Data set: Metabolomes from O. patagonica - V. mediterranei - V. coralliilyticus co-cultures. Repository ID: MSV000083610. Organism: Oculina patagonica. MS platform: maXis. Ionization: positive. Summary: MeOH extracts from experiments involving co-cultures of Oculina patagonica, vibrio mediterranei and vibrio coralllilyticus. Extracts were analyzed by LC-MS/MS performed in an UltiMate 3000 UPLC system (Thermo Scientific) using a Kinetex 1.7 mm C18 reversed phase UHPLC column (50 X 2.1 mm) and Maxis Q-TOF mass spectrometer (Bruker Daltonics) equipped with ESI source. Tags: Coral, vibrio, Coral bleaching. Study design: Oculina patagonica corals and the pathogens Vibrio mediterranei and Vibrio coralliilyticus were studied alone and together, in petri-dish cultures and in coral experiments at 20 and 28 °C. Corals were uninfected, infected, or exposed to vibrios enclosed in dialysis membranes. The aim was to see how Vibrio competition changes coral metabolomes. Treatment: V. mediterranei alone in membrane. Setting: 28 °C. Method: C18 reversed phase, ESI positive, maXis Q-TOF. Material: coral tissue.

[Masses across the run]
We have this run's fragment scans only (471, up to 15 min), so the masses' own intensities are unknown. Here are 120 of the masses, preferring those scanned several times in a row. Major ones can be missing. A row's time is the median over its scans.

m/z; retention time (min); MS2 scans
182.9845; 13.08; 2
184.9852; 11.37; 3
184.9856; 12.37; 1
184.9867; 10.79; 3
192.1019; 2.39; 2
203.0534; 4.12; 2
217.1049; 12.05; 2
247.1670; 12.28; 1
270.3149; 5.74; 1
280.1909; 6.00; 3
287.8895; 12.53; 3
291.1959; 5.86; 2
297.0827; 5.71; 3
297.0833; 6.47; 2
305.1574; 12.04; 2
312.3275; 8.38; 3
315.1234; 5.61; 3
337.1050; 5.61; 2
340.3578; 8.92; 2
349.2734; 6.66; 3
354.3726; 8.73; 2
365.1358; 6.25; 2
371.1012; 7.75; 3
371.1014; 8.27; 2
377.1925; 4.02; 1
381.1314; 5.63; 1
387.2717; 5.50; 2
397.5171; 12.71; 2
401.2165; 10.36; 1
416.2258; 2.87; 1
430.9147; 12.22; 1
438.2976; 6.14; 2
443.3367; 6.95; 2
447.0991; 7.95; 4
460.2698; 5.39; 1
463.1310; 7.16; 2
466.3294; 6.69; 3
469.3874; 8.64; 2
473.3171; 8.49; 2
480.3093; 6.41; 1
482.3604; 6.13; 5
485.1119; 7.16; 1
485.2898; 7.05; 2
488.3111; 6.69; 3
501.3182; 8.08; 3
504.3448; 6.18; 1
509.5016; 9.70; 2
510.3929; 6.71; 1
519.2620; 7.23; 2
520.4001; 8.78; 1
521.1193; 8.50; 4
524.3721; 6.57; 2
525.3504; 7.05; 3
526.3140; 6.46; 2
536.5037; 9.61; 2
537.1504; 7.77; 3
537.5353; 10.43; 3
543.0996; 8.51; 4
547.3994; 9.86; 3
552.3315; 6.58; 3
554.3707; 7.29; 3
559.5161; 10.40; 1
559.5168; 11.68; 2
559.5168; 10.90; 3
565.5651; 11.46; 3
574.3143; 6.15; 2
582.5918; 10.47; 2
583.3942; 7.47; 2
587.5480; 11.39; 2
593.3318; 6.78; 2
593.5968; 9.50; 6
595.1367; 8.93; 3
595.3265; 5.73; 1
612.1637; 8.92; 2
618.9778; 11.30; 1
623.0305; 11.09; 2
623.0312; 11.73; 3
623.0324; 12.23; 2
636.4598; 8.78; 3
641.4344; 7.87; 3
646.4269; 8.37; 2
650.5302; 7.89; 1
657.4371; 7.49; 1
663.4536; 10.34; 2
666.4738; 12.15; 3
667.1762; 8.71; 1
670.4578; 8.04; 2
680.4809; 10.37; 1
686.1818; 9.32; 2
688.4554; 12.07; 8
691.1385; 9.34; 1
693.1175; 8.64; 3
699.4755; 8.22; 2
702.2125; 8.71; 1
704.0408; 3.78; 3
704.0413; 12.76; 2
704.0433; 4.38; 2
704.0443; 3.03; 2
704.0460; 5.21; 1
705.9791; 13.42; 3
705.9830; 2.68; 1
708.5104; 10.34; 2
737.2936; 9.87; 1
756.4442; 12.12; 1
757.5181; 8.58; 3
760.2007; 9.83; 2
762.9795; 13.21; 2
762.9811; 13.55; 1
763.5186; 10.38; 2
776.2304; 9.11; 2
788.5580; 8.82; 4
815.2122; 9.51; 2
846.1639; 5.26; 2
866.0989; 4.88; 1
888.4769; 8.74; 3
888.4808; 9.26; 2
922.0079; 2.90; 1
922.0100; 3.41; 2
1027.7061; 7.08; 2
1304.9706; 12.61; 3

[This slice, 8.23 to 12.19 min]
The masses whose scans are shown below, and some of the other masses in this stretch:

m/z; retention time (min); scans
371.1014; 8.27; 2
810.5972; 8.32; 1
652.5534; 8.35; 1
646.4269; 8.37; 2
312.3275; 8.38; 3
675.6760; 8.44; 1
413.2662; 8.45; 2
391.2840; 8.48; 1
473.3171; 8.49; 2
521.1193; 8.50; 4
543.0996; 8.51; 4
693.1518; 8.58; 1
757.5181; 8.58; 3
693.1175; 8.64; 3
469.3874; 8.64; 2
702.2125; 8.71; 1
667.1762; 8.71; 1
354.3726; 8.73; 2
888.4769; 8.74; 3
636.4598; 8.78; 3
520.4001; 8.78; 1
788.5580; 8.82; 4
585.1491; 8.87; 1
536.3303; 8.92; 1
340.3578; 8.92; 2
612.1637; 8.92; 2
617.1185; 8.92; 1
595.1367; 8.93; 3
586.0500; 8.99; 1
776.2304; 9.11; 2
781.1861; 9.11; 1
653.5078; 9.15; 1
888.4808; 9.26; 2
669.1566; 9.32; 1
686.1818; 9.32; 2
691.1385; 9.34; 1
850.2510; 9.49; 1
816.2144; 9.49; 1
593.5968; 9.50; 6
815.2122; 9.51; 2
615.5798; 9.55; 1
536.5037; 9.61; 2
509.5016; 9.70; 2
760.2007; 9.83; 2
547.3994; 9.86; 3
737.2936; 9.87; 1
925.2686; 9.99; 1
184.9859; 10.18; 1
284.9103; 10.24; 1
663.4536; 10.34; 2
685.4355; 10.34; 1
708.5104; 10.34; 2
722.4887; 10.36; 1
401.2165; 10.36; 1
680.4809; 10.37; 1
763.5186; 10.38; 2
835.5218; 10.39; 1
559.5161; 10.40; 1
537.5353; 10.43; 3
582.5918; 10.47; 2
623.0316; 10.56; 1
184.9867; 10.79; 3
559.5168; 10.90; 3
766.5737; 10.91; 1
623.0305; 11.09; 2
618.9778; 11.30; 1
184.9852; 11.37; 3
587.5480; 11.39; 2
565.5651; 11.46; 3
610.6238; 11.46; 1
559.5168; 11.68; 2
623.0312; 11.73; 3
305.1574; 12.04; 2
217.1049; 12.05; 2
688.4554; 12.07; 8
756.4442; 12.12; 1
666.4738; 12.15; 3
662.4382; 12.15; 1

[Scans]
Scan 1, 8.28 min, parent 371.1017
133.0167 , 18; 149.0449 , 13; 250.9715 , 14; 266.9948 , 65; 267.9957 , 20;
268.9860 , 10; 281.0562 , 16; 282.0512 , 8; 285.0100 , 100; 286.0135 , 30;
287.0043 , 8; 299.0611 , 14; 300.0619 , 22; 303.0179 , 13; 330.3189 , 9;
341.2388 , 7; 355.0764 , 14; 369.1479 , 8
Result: Likely siloxane background ion.

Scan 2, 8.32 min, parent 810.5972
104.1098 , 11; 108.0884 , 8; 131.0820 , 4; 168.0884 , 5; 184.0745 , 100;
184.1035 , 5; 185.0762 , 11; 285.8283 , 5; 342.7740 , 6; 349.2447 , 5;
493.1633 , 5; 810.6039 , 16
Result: Level 3: PC 38:4 | C46H84NO8P | [M+H]+. Only the total of carbons and double bonds is known.

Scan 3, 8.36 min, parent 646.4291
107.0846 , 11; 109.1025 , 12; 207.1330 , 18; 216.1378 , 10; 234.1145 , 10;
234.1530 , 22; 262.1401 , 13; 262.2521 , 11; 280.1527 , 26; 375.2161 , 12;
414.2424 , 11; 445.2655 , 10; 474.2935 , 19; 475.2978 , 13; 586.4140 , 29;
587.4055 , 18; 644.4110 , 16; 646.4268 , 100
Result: By mass alone: 109.1025 C8H13+.

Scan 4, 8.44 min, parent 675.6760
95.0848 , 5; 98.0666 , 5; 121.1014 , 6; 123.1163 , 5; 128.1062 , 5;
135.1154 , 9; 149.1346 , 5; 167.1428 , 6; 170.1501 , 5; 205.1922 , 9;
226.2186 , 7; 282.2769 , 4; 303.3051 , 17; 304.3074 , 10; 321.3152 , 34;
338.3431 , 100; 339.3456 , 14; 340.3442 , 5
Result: Ion formula C44H87N2O2+; adduct and structure open.
Annotated peaks:
338.3431: C22H44NO+
321.3152: C22H41O+
303.3051: C22H39+
226.2186: C14H28NO+
205.1922: C10H25N2O2+
167.1428: C11H19O+
128.1062: C7H14NO+
123.1163: C9H15+
121.1014: C9H13+
95.0848: C7H11+

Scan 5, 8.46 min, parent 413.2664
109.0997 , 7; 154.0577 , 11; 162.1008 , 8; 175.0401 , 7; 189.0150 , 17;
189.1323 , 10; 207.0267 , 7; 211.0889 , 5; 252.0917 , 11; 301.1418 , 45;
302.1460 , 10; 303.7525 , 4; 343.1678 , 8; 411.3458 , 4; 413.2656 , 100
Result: Tentatively Diisooctyl phthalate, CC(C)CCCCCOC(=O)c1ccccc1C(=O)OCCCCCC(C)C or a related isomer (C24H38O4, [M+Na]+). Likely class: Benzene and substituted derivatives.
Annotated peaks:
413.2656: C24H38NaO4+ (precursor)
301.1418: C16H22NaO4+ loss of C8H16
189.0150: C8H6NaO4+
175.0401: C10H7O3+

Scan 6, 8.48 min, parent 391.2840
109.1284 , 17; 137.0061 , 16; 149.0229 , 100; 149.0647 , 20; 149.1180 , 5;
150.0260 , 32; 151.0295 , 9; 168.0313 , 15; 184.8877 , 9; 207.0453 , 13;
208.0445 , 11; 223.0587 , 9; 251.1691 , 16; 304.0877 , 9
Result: Appears at about the same time as scan 5, and together they fit one molecule, C24H38O4, as [M+Na]+ there and [M+H]+ here. So this ion is probably C24H39O4+.

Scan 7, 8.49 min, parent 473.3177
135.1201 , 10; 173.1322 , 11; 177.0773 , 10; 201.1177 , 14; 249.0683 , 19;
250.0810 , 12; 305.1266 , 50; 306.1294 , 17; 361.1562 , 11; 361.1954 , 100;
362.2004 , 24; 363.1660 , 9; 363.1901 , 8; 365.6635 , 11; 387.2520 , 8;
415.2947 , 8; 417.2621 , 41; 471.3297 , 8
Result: Best ion formula, uncertain: C29H46O3P+. This scan alone may not settle the call. Some main peaks are unassigned, so the spectrum may be mixed.

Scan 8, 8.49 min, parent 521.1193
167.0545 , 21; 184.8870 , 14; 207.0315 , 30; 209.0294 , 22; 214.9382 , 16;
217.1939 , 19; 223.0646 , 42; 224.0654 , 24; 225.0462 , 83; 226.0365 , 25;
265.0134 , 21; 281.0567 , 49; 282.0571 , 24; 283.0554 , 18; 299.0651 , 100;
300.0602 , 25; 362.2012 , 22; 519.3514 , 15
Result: Likely siloxane background ion. This scan alone may not settle the call.

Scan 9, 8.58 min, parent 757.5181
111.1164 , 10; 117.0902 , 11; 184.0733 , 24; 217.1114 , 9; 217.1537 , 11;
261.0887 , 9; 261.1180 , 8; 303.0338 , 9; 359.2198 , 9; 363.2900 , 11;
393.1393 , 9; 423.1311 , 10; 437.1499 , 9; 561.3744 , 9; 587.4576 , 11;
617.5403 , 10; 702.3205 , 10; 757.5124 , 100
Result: Best ion formula, uncertain: C40H74N2O9P+. This scan alone may not settle the call.

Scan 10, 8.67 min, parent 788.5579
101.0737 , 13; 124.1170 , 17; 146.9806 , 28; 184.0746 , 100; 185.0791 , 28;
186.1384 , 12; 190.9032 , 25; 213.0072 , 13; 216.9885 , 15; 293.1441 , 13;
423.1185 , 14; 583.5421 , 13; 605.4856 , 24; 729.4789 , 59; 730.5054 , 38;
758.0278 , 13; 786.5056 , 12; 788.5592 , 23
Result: Tentatively the lipid PC O-38:8 (C46H78NO7P, [M+H]+).

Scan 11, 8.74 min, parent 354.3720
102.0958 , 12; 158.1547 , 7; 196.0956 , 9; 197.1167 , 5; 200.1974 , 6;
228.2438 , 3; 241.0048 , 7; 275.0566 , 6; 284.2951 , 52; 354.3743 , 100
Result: Likely amylamine-C18:0, CCCCCCCCCCCCCCCCCC(=O)NCCCCC or a close isomer (C23H47NO, [M+H]+).
Possible structures for C23H47NO [M+H]+ (probability):
0.28 amylamine-C18:0, CCCCCCCCCCCCCCCCCC(=O)NCCCCC
0.19 N-(3-methylbutyl)octadecanamide, CCCCCCCCCCCCCCCCCC(=O)NCCC(C)C
0.07 N-octadecylpentanamide, CCCCCCCCCCCCCCCCCCNC(=O)CCCC
0.06 N-undecyldodecanamide, CCCCCCCCCCCNC(=O)CCCCCCCCCCC
0.04 N-pentan-3-yloctadecanamide, CCCCCCCCCCCCCCCCCC(=O)NC(CC)CC
0.36 not listed
Annotated peaks:
354.3743: C23H48NO+ (precursor)
284.2951: C18H38NO+ loss of C5H10
158.1547: C9H20NO+ loss of C14H28

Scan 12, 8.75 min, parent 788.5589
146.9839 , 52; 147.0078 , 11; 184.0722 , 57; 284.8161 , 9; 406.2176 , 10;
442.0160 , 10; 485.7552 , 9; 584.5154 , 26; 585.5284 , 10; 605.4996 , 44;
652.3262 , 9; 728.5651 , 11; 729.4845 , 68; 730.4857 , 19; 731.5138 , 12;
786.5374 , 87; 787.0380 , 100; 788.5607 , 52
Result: Best ion formula, uncertain: C44H80NNaO7P+. This scan alone may not settle the call.

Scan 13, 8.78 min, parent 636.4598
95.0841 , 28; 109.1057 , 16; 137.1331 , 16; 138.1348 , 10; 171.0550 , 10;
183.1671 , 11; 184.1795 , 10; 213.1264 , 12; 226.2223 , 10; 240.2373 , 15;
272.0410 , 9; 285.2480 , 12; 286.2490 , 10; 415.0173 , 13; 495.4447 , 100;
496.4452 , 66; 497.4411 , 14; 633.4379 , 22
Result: Fragments are those of a phosphatidylethanolamine. Mass fits PE 28:0, C33H66NO8P, as [M+H]+. Sum composition; the individual chains are not resolved.
Annotated peaks:
495.4447: C31H59O4+ loss of C2H8NO4P
137.1331: C10H17+

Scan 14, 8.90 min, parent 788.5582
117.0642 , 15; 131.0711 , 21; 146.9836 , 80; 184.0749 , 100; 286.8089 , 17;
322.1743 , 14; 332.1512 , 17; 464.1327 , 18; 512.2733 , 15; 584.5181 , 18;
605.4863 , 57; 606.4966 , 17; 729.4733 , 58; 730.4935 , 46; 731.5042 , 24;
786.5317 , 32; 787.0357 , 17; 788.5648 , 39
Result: Best ion formula, uncertain: C44H80NNaO7P+. This scan alone may not settle the call.
Annotated peaks:
788.5648: C44H80NNaO7P+ (precursor)
731.5042: C41H73NaO7P+ loss of C3H7N
146.9836: C4H4O4P+
131.0711: C6H11O3+

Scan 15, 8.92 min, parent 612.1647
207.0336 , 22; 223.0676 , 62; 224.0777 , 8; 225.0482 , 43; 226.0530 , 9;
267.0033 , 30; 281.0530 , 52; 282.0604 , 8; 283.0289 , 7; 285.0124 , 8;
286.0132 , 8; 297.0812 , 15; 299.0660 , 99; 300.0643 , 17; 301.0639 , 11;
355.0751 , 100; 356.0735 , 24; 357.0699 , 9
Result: Likely siloxane background ion.

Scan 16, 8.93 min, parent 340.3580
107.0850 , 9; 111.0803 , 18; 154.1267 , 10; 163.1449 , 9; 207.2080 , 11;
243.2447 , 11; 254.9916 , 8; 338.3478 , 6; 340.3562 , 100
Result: Best ion formula, uncertain: C22H46NO+. This scan alone may not settle the call.

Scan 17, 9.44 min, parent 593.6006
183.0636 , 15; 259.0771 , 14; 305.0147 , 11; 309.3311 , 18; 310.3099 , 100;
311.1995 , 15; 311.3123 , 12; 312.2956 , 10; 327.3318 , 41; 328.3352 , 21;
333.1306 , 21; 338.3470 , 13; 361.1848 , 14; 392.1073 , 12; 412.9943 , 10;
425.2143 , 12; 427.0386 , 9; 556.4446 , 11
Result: Best ion formula, uncertain: C38H77N2O2+. Some main peaks are unassigned, so the spectrum may be mixed.

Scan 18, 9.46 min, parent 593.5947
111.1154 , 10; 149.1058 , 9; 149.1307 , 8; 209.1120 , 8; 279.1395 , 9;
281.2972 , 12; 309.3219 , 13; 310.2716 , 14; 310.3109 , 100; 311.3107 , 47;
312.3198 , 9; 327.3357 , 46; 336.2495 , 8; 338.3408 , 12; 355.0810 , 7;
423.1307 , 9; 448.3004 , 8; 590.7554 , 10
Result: Best ion formula, uncertain: C38H77N2O2+.
Possible structures for C38H76N2O2 [M+H]+ (probability):
0.38 CCCCCCCCCCCCCCCCCC(=O)NCCNC(=O)CCCCCCCCCCCCCCCCC
0.03 CC(C)CCCCCCCCCCCCCCC(=O)NCCNC(=O)CCCCCCCCCCCCCCC(C)C
0.59 not listed
Annotated peaks:
338.3408: C22H44NO+
327.3357: C20H43N2O+
310.3109: C20H40NO+
281.2972: C18H37N2+

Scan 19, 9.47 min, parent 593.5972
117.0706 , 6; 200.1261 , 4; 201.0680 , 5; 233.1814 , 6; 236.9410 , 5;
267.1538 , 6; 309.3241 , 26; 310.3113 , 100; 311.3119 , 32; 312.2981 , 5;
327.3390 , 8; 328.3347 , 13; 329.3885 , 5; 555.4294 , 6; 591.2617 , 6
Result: Ion C38H77N2O2+, likely [M+H]+ of C38H76N2O2; structure open. This scan alone may not settle the call.
Possible structures for C38H76N2O2 [M+H]+ (probability):
0.24 CCCCCCCCCCCCCCCCCC(=O)NCCNC(=O)CCCCCCCCCCCCCCCCC
0.09 CC(C)CCCCCCCCCCCCCCC(=O)NCCNC(=O)CCCCCCCCCCCCCCC(C)C
0.67 not listed
Annotated peaks:
327.3390: C20H43N2O+
310.3113: C20H40NO+
309.3241: C20H41N2+
117.0706: C9H9+

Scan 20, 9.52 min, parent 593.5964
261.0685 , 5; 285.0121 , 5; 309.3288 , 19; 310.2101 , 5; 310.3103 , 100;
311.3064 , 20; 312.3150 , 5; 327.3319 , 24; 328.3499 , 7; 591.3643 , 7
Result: Ion C38H77N2O2+, likely [M+H]+ of C38H76N2O2; structure open. This scan alone may not settle the call.
Possible structures for C38H76N2O2 [M+H]+ (probability):
0.36 CCCCCCCCCCCCCCCCCC(=O)NCCNC(=O)CCCCCCCCCCCCCCCCC
0.05 CC(C)CCCCCCCCCCCCCCC(=O)NCCNC(=O)CCCCCCCCCCCCCCC(C)C
0.59 not listed
Annotated peaks:
311.3064: C19H39N2O+
310.3103: C20H40NO+
309.3288: C20H41N2+

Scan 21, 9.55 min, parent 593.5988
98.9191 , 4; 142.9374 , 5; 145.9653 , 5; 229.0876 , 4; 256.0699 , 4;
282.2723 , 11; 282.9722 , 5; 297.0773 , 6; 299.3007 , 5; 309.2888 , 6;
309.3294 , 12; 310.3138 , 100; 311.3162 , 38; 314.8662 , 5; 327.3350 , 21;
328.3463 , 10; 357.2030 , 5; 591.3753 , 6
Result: Best ion formula, uncertain: C38H77N2O2+. This scan alone may not settle the call. Some main peaks are unassigned, so the spectrum may be mixed.

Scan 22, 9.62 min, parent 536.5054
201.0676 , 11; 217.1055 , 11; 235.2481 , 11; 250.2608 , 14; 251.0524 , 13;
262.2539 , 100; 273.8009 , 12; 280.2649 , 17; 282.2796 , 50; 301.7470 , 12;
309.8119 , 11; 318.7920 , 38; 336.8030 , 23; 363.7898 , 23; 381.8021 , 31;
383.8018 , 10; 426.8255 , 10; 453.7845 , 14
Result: Tentatively the lipid Cer 34:2;O2 (C34H65NO3, [M+H]+). Some main peaks are unassigned, so the spectrum may be mixed.

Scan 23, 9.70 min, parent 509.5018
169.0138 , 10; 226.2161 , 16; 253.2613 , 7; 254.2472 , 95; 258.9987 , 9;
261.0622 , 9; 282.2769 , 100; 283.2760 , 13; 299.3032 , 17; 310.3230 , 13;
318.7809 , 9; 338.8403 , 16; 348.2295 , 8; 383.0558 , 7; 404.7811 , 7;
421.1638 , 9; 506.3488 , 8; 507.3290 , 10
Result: Ion formula C32H65N2O2+; adduct and structure open.
Annotated peaks:
283.2760: C17H35N2O+
254.2472: C16H32NO+
226.2161: C14H28NO+

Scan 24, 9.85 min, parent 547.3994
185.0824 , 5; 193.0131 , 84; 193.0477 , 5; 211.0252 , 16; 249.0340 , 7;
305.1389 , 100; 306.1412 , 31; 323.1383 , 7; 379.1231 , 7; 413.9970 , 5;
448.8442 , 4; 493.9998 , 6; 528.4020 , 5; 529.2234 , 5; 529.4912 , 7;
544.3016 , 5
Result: Ion C33H55O6+, likely [M+H]+ of C33H54O6; structure open.
Possible structures for C33H54O6 [M+H]+ (probability):
0.27 Tris(2-ethylhexyl)trimellitate, CCCCC(CC)COC(=O)c1ccc(C(=O)OCC(CC)CCCC)c(C(=O)OCC(CC)CCCC)c1
0.19 trioctyl benzene-1,2,4-tricarboxylate, CCCCCCCCOC(=O)c1ccc(C(=O)OCCCCCCCC)c(C(=O)OCCCCCCCC)c1
0.05 tris(6-methylheptyl) benzene-1,2,4-tricarboxylate, CC(C)CCCCCOC(=O)c1ccc(C(=O)OCCCCCC(C)C)c(C(=O)OCCCCCC(C)C)c1
0.04 trioctan-2-yl benzene-1,2,4-tricarboxylate, CCCCCCC(C)OC(=O)c1ccc(C(=O)OC(C)CCCCCC)c(C(=O)OC(C)CCCCCC)c1
0.45 not listed
Annotated peaks:
305.1389: C17H21O5+
211.0252: C9H7O6+
193.0131: C9H5O5+
185.0824: C9H13O4+

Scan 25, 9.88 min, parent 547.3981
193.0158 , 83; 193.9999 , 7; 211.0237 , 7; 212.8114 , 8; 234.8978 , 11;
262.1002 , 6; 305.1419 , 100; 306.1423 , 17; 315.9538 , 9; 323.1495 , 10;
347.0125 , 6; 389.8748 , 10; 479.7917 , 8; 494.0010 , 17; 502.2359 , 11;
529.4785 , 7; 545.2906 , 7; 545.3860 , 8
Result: Ion formula C33H55O6+; adduct and structure open. This scan alone may not settle the call. Some main peaks are unassigned, so the spectrum may be mixed.

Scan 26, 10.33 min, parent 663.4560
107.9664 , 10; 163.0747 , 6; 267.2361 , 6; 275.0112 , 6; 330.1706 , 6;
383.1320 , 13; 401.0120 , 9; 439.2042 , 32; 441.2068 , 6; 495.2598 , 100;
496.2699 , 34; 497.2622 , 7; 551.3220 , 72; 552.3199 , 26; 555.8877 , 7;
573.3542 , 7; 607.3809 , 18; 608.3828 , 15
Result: Ion formula C42H64O4P+; adduct and structure open. This scan alone may not settle the call. Some main peaks are unassigned, so the spectrum may be mixed.

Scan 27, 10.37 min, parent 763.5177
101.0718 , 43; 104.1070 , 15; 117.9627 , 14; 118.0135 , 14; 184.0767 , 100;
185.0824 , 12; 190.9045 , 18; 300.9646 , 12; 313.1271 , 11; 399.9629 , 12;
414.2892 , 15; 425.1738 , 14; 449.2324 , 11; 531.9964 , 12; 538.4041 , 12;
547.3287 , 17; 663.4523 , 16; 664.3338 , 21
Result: By mass alone: 104.1070 C5H14NO+, 101.0718 C4H9N2O+. Possible markers: 104.1070 (choline).

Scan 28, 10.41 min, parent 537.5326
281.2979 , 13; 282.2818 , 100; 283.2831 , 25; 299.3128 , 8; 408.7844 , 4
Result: Tentatively N-[2-(hexadecanoylamino)ethyl]hexadecanamide, CCCCCCCCCCCCCCCC(=O)NCCNC(=O)CCCCCCCCCCCCCCC or a related isomer (C34H68N2O2, [M+H]+). This scan alone may not settle the call.
Annotated peaks:
282.2818: C18H36NO+

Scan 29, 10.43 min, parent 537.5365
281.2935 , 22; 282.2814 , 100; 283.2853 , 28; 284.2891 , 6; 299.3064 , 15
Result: Tentatively N-[2-(hexadecanoylamino)ethyl]hexadecanamide, CCCCCCCCCCCCCCCC(=O)NCCNC(=O)CCCCCCCCCCCCCCC or a related isomer (C34H68N2O2, [M+H]+).
Annotated peaks:
299.3064: C18H39N2O+
282.2814: C18H36NO+
281.2935: C18H37N2+

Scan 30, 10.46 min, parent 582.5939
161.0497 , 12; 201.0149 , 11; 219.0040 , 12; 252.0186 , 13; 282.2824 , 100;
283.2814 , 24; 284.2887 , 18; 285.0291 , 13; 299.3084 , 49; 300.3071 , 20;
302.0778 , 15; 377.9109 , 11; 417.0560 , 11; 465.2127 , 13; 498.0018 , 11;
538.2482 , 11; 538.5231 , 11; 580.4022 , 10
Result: Best ion formula, uncertain: C36H76N3O2+. This scan alone may not settle the call. Some main peaks are unassigned, so the spectrum may be mixed.

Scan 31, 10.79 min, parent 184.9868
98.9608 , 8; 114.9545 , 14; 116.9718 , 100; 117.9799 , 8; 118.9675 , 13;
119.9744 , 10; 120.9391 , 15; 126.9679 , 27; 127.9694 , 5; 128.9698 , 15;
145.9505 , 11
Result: Likely inorganic or metal-containing ion.

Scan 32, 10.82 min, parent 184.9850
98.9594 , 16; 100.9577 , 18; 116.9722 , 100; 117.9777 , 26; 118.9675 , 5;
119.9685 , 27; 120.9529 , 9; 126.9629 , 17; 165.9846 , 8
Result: Likely inorganic or metal-containing ion.

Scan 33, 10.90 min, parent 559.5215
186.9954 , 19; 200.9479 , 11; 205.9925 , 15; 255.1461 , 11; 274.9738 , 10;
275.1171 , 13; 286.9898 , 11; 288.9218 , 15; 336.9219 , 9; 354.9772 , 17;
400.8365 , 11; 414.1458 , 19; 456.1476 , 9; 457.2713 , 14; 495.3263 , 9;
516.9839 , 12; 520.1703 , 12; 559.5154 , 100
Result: Best ion formula, uncertain: C34H68N2NaO2+. This ion alone may not settle the call. Some main peaks are unassigned, so the spectrum may be mixed.

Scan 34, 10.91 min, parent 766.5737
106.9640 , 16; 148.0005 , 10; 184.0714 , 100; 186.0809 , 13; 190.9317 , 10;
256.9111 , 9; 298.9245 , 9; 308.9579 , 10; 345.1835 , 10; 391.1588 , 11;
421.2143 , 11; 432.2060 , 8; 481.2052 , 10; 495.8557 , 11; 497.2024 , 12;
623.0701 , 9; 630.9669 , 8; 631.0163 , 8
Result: [M+H]+ of PC O-36:5, C44H80NO7P (rule-based lipid annotation).

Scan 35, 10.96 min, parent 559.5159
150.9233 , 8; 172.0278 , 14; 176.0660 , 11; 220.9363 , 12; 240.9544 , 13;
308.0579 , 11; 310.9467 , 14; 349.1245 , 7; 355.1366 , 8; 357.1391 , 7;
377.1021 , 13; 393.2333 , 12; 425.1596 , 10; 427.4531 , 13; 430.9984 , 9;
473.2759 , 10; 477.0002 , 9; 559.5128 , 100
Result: Best ion formula, uncertain: C34H68N2NaO2+. This ion alone may not settle the call.

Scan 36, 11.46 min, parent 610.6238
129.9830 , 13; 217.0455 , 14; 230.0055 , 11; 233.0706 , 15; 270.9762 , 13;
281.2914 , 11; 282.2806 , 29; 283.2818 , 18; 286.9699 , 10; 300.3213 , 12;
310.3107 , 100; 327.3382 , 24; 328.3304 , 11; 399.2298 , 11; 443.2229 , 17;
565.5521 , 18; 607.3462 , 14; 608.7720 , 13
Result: Best ion formula, uncertain: C38H80N3O2+.

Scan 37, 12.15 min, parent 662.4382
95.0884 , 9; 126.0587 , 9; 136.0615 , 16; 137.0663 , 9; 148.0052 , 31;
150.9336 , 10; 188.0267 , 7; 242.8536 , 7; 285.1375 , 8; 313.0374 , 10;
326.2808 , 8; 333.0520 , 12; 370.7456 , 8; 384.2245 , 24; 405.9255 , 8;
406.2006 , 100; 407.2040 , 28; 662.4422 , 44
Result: Best ion formula, uncertain: C39H61NNaO6+.
Annotated peaks:
662.4422: C39H61NNaO6+ (precursor)
406.2006: C23H29NNaO4+
326.2808: C21H37NNa+
136.0615: C4H10NO4+

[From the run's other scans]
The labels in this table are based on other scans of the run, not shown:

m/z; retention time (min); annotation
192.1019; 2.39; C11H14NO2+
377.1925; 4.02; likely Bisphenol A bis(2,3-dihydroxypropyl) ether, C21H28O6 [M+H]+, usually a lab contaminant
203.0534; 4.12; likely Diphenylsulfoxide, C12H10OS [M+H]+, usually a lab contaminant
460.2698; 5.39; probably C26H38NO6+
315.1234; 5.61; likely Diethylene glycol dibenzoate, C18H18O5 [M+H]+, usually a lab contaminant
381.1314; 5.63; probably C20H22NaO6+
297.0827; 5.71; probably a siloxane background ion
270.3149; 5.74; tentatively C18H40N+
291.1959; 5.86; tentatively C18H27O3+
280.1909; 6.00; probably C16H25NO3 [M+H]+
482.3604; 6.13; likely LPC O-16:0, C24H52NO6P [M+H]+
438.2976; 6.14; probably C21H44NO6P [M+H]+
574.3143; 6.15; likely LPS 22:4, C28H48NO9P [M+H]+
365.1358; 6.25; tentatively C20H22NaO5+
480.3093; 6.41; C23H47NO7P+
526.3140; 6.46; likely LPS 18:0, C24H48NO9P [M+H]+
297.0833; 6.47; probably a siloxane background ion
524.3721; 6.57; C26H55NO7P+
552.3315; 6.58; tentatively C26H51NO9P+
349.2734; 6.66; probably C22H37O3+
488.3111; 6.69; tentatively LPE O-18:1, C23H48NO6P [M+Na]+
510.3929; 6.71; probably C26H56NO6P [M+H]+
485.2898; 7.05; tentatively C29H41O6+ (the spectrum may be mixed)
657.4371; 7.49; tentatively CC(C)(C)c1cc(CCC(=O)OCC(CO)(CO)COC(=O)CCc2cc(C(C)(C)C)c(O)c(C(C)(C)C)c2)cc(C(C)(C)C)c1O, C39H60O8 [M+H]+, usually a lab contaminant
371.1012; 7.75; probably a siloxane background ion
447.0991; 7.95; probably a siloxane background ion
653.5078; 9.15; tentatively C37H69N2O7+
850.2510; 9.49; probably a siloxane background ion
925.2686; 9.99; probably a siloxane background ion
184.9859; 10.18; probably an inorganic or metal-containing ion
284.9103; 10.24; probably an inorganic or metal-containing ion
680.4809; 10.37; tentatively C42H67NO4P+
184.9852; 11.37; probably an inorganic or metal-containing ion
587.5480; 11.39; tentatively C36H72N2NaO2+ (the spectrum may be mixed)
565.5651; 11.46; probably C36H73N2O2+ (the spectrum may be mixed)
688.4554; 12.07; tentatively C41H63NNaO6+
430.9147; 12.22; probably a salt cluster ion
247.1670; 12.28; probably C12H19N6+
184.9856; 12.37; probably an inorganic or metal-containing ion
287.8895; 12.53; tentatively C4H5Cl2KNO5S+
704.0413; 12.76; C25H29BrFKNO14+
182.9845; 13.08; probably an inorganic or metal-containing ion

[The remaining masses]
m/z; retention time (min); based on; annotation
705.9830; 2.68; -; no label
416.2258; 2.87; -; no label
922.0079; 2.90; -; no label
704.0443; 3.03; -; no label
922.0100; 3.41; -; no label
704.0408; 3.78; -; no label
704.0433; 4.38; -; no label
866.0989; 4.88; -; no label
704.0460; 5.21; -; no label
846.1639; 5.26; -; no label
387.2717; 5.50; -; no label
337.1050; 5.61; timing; probably [M+Na]+ of the molecule that gives 315.1234 (likely Diethylene glycol dibenzoate), usually a lab contaminant
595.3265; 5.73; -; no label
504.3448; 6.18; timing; probably [M+Na]+ of the molecule that gives 482.3604 (likely LPC O-16:0)
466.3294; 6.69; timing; probably [M+H]+ of the molecule that gives 488.3111 (tentatively LPE O-18:1)
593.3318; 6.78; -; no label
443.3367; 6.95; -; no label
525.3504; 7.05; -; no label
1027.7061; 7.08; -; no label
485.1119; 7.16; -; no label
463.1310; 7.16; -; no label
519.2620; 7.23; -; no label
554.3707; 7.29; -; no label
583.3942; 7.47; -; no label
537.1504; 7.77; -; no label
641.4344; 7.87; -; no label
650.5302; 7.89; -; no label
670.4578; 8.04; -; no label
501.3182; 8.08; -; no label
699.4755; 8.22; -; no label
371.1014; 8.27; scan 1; probably a siloxane background ion
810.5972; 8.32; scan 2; PC 38:4, C46H84NO8P [M+H]+
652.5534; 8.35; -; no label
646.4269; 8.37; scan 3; no label
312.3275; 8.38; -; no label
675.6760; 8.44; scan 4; C44H87N2O2+
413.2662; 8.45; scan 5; tentatively Diisooctyl phthalate or an isomer, C24H38O4 [M+Na]+, usually a lab contaminant
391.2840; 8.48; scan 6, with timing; probably [M+H]+ of the molecule that gives 413.2662 (tentatively Diisooctyl phthalate or an isomer), usually a lab contaminant
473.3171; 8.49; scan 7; tentatively C29H46O3P+ (the spectrum may be mixed)
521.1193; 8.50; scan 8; probably a siloxane background ion
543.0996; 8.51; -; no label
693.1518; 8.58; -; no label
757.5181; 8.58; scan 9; tentatively C40H74N2O9P+
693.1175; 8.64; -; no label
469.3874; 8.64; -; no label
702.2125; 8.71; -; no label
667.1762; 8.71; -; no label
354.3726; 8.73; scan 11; likely amylamine-C18:0 or an isomer, C23H47NO [M+H]+
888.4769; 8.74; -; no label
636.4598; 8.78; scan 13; PE 28:0, C33H66NO8P [M+H]+
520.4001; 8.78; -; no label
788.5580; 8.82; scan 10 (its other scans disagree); tentatively PC O-38:8, C46H78NO7P [M+H]+
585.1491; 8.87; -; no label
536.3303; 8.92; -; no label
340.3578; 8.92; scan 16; tentatively C22H46NO+
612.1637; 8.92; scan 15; probably a siloxane background ion
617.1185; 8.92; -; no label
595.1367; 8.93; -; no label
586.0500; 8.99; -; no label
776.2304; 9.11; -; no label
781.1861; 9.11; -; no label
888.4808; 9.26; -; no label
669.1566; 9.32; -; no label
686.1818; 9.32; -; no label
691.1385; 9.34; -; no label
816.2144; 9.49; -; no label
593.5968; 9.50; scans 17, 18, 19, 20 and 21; probably C38H76N2O2 [M+H]+
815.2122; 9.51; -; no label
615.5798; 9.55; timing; probably [M+Na]+ of the molecule that gives 593.5968 (C38H76N2O2)
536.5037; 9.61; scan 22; tentatively Cer 34:2;O2, C34H65NO3 [M+H]+ (the spectrum may be mixed)
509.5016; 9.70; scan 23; C32H65N2O2+
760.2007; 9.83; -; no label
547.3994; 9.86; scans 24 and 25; probably C33H54O6 [M+H]+
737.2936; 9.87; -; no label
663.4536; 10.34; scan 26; probably C42H64O4P+ (the spectrum may be mixed)
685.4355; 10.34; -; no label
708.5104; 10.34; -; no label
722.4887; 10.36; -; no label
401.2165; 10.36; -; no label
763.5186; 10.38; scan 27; no label
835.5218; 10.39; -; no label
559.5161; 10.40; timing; probably [M+Na]+ of the molecule that gives 537.5353 (tentatively N-[2-(hexadecanoylamino)ethyl]hexadecanamide or an isomer), usually a lab contaminant
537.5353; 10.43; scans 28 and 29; tentatively N-[2-(hexadecanoylamino)ethyl]hexadecanamide or an isomer, C34H68N2O2 [M+H]+, usually a lab contaminant
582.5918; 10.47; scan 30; tentatively C36H76N3O2+ (the spectrum may be mixed)
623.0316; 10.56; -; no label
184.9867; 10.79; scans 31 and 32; probably an inorganic or metal-containing ion
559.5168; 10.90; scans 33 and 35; tentatively C34H68N2NaO2+ (the spectrum may be mixed)
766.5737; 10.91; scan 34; PC O-36:5, C44H80NO7P [M+H]+
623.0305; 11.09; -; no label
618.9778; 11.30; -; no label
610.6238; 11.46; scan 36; tentatively C38H80N3O2+
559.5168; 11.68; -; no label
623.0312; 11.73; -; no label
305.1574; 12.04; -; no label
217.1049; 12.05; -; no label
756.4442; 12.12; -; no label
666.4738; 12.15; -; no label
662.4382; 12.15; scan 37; tentatively C39H61NNaO6+
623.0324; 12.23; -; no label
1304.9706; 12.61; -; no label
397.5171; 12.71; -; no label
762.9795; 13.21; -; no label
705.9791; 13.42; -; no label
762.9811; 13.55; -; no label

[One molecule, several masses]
- At 5.61 min, 2 masses probably come from one molecule, likely Diethylene glycol dibenzoate (C18H18O5), usually a lab contaminant: 315.1234 [M+H]+ and 337.1050 [M+Na]+.
- At 6.13 min, 2 masses probably come from one molecule, likely LPC O-16:0 (C24H52NO6P): 482.3604 [M+H]+ and 504.3448 [M+Na]+.
- At 6.69 min, 2 masses probably come from one molecule, tentatively LPE O-18:1 (C23H48NO6P): 488.3111 [M+Na]+ and 466.3294 [M+H]+.
- At 8.45 min, 2 masses probably come from one molecule, tentatively Diisooctyl phthalate or an isomer (C24H38O4), usually a lab contaminant: 413.2662 [M+Na]+ and 391.2840 [M+H]+.
- At 9.50 min, 2 masses probably come from one molecule, C38H76N2O2: 593.5968 [M+H]+ and 615.5798 [M+Na]+.
- At 10.43 min, 2 masses probably come from one molecule, tentatively N-[2-(hexadecanoylamino)ethyl]hexadecanamide or an isomer (C34H68N2O2), usually a lab contaminant: 537.5353 [M+H]+ and 559.5161 [M+Na]+.